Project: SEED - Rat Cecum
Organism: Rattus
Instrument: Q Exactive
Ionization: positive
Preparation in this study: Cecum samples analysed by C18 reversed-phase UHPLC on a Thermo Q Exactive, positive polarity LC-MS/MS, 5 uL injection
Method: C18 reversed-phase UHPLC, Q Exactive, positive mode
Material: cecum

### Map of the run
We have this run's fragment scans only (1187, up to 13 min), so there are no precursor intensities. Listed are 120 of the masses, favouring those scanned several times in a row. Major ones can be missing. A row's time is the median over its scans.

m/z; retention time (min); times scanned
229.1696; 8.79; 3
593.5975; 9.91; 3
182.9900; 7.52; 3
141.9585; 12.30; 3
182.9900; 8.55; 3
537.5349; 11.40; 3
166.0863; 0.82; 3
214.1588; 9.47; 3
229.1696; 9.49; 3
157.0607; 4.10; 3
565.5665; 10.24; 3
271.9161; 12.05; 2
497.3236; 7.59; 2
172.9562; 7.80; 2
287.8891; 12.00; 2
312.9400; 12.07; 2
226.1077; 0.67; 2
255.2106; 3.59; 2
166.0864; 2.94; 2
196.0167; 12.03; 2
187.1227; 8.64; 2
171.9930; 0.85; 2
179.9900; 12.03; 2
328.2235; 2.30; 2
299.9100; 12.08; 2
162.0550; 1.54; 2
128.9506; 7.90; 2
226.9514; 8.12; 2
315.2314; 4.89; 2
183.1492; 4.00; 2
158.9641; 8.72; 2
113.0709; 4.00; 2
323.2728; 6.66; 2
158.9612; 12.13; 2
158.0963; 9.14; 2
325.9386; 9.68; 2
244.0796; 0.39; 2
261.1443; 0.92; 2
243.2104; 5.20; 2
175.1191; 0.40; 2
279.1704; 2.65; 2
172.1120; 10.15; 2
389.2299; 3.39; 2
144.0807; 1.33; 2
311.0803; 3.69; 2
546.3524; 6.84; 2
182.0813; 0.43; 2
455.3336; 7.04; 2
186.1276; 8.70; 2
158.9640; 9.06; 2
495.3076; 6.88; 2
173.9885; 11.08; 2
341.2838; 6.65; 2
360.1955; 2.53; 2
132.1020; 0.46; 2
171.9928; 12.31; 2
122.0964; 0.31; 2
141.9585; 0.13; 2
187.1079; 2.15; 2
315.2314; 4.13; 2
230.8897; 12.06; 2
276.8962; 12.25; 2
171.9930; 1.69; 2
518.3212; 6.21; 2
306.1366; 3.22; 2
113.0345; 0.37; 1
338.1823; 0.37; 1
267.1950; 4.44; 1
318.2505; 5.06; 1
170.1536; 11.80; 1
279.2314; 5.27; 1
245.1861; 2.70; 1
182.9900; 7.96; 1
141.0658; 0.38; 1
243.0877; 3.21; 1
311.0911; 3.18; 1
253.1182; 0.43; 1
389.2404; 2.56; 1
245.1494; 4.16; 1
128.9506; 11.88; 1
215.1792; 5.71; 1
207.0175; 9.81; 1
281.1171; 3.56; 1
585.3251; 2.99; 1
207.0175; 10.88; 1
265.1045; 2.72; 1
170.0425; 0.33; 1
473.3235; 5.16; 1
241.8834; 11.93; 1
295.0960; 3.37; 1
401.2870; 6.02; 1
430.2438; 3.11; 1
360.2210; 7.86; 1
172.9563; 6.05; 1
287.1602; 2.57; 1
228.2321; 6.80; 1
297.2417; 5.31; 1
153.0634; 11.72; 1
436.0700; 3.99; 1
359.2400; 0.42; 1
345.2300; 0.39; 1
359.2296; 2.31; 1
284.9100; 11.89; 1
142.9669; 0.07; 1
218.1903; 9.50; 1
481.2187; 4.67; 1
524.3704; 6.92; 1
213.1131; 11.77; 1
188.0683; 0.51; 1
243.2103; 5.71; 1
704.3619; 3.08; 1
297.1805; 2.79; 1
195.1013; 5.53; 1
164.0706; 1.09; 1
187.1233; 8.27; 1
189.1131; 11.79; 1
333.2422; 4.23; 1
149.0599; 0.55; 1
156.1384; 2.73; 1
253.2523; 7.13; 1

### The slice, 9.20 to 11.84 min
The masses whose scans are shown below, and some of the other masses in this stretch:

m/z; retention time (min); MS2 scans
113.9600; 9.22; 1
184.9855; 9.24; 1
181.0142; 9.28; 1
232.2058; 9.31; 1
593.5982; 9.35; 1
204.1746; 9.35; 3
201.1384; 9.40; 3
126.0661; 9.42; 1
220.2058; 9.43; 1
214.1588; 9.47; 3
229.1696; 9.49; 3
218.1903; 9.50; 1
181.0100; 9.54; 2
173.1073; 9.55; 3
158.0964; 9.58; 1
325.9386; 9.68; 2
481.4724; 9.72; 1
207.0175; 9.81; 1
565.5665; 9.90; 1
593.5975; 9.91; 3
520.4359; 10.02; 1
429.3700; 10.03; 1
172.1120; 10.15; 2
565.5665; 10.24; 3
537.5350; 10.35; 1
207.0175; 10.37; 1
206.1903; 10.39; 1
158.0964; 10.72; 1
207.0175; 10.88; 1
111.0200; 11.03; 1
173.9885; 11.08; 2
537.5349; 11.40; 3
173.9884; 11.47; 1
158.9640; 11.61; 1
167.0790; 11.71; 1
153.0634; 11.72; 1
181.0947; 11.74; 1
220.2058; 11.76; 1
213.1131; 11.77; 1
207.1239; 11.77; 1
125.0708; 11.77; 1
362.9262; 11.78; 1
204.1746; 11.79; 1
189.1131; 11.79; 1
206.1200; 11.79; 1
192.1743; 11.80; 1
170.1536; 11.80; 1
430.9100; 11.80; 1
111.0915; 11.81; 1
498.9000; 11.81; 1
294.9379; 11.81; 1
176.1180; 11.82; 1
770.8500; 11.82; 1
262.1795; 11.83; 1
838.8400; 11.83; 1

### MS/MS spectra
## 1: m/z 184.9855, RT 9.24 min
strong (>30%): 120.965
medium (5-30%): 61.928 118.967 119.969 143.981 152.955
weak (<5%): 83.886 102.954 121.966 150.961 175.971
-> Likely inorganic or metal-containing ion.

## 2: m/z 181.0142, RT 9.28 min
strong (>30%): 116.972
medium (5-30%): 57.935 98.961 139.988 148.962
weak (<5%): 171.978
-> Likely inorganic or metal-containing ion.

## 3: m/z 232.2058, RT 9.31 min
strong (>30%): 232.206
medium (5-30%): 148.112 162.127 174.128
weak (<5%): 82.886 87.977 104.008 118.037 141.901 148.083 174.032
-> C16H26N+; most likely C16H25N as [M+H]+. No structure assigned. This scan alone may not settle the call.
Peaks: 148.112 C10H14N+ (C6H12 lost) | 162.127 C11H16N+ (C5H10 lost) | 174.128 C12H16N+ (C4H10 lost) | 232.206 C16H26N+ (precursor)

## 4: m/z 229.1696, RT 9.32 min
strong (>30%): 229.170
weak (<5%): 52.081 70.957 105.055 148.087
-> Best ion formula, uncertain: C15H21N2+. This scan alone may not settle the call.

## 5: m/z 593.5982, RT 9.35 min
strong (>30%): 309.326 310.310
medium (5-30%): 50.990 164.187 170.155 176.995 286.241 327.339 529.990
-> Likely CCCCCCCCCCCCCCCCCC(=O)NCCNC(=O)CCCCCCCCCCCCCCCCC or a close isomer (C38H76N2O2, [M+H]+). Class: Fatty Acyls.
Peaks: 170.155 C10H20NO+ | 309.326 C20H41N2+ | 310.310 C20H40NO+

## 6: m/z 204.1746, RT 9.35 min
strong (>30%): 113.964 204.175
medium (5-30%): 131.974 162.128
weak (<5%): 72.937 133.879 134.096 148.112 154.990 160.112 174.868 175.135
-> Best ion formula, uncertain: C14H22N+. This scan alone may not settle the call.

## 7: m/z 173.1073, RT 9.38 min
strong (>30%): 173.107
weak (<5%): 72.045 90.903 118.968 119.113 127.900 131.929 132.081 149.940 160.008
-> Likely inorganic or metal-containing ion.

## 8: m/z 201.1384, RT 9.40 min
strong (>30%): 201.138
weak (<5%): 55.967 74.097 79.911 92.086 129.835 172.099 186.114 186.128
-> C13H17N2+; most likely C13H16N2 as [M+H]+. No structure assigned.

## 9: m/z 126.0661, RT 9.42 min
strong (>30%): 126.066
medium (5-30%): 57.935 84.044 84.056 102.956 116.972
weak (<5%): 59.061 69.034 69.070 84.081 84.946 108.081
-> C5H8N3O+; most likely C5H7N3O as [M+H]+. No structure assigned.

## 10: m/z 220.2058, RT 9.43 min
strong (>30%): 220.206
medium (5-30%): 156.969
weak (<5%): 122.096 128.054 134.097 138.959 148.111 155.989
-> Ion formula C15H26N+; adduct and structure open. This scan alone may not settle the call.

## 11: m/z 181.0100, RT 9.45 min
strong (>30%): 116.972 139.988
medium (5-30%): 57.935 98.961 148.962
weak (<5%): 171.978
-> Likely inorganic or metal-containing ion.

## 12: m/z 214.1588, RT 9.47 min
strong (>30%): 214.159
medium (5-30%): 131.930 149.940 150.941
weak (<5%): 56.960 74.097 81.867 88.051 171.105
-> Likely inorganic or metal-containing ion. This scan alone may not settle the call.

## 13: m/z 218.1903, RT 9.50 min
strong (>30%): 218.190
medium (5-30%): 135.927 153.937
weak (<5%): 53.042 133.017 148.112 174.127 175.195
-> Best ion formula, uncertain: C15H24N+. This scan alone may not settle the call.

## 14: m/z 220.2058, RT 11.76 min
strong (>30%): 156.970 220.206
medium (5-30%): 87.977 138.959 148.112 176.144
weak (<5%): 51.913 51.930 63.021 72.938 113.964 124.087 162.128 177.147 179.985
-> Ion formula C15H26N+; adduct and structure open.

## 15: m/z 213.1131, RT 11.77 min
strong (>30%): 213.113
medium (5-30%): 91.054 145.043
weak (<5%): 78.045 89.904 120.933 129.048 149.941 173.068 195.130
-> Best ion formula, uncertain: C12H13N4+. This scan alone may not settle the call.

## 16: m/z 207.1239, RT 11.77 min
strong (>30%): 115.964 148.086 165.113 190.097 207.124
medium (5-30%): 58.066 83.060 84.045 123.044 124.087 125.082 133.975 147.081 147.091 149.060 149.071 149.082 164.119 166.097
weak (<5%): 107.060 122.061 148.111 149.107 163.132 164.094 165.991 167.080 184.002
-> Best ion formula, uncertain: C10H15N4O+.
Peaks: 58.066 C3H8N+ | 83.060 C4H7N2+ | 84.045 C4H6NO+ | 107.060 C6H7N2+ | 124.087 C6H10N3+ (C4H5NO lost) | 125.082 C5H9N4+ (C5H6O lost) | 147.091 C9H11N2+ (CH4N2O lost) | 148.086 C8H10N3+ (C2H5NO lost) | 149.071 C8H9N2O+ (C2H6N2 lost) | 149.082 C7H9N4+ (C3H6O lost) | 149.107 C9H13N2+ (CH2N2O lost) | 164.119 C9H14N3+ (HNCO lost) | 165.113 C8H13N4+ (C2H2O lost) | 166.097 C8H12N3O+ (C2H3N lost) | 190.097 C10H12N3O+ (NH3 lost) | 207.124 C10H15N4O+ (precursor)

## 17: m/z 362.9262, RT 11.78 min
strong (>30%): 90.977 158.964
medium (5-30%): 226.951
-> Likely salt cluster ion.

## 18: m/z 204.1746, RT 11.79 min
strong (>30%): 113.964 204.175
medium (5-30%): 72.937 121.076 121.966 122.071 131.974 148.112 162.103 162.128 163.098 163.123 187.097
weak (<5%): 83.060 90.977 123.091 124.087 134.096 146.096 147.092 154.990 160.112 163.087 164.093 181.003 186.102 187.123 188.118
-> Best ion formula, uncertain: C14H22N+. This scan alone may not settle the call.

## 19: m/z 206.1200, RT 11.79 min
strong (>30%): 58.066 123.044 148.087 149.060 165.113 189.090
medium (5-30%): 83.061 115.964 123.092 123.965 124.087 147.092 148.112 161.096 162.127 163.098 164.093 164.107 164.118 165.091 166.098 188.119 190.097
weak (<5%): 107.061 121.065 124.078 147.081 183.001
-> Low-mass fragments fit 58.066 C3H8N+. Formula: undetermined. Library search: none.

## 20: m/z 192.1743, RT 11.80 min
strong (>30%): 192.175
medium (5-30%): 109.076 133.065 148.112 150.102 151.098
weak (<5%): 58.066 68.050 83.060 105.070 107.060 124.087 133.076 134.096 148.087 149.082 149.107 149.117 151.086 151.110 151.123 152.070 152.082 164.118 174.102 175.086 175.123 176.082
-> Ion formula C13H22N+; adduct and structure open. This scan alone may not settle the call.

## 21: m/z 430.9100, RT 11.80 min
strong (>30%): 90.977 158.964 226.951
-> Likely salt cluster ion.

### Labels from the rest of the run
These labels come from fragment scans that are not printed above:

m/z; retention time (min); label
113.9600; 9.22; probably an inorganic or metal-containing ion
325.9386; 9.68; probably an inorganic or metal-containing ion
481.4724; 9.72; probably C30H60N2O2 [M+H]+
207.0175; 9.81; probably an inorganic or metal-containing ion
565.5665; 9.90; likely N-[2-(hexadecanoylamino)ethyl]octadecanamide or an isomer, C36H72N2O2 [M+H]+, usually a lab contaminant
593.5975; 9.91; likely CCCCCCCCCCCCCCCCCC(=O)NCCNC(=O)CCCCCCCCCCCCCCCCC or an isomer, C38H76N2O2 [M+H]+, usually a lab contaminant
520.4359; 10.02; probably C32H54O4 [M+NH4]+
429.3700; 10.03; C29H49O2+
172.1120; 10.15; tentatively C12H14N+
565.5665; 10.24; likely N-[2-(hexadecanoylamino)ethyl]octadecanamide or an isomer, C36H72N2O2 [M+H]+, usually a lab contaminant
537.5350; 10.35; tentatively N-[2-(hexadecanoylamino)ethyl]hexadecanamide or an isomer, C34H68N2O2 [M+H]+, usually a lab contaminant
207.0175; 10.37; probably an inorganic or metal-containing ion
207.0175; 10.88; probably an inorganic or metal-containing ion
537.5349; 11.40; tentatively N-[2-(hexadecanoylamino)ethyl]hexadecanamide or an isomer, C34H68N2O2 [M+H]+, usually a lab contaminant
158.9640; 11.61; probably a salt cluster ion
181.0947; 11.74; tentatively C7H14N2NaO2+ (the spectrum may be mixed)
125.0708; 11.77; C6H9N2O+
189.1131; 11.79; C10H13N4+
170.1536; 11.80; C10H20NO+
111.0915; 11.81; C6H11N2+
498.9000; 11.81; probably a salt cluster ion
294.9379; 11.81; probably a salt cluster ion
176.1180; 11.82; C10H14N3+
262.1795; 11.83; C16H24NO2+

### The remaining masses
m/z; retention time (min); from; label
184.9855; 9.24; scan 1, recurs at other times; probably an inorganic or metal-containing ion (perhaps background, or a peak's tail)
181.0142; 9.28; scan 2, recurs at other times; probably an inorganic or metal-containing ion (perhaps background, or a peak's tail)
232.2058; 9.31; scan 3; probably C16H25N [M+H]+
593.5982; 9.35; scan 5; likely CCCCCCCCCCCCCCCCCC(=O)NCCNC(=O)CCCCCCCCCCCCCCCCC or an isomer, C38H76N2O2 [M+H]+, usually a lab contaminant
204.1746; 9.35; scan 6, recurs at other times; tentatively C14H22N+ (perhaps background, or a peak's tail)
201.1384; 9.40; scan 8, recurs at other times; probably C13H16N2 [M+H]+ (perhaps background, or a peak's tail)
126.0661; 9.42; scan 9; probably C5H7N3O [M+H]+
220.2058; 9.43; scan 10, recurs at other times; probably C15H26N+ (perhaps background, or a peak's tail)
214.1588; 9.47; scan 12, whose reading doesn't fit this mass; unknown
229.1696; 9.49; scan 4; tentatively C15H21N2+
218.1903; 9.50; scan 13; tentatively C15H24N+
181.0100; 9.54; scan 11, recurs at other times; probably an inorganic or metal-containing ion (perhaps background, or a peak's tail)
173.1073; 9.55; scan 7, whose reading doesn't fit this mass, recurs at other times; unknown (perhaps background, or a peak's tail)
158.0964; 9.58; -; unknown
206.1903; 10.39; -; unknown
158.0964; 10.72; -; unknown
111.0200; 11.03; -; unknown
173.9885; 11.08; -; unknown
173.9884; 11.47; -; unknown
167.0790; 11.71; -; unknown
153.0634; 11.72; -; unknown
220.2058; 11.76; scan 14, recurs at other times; probably C15H26N+ (perhaps background, or a peak's tail)
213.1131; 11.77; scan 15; tentatively C12H13N4+
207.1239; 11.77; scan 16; tentatively C10H15N4O+
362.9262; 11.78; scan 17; probably a salt cluster ion
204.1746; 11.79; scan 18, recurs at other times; tentatively C14H22N+ (perhaps background, or a peak's tail)
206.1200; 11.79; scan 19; unknown
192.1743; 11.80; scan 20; probably C13H22N+
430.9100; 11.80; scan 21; probably a salt cluster ion
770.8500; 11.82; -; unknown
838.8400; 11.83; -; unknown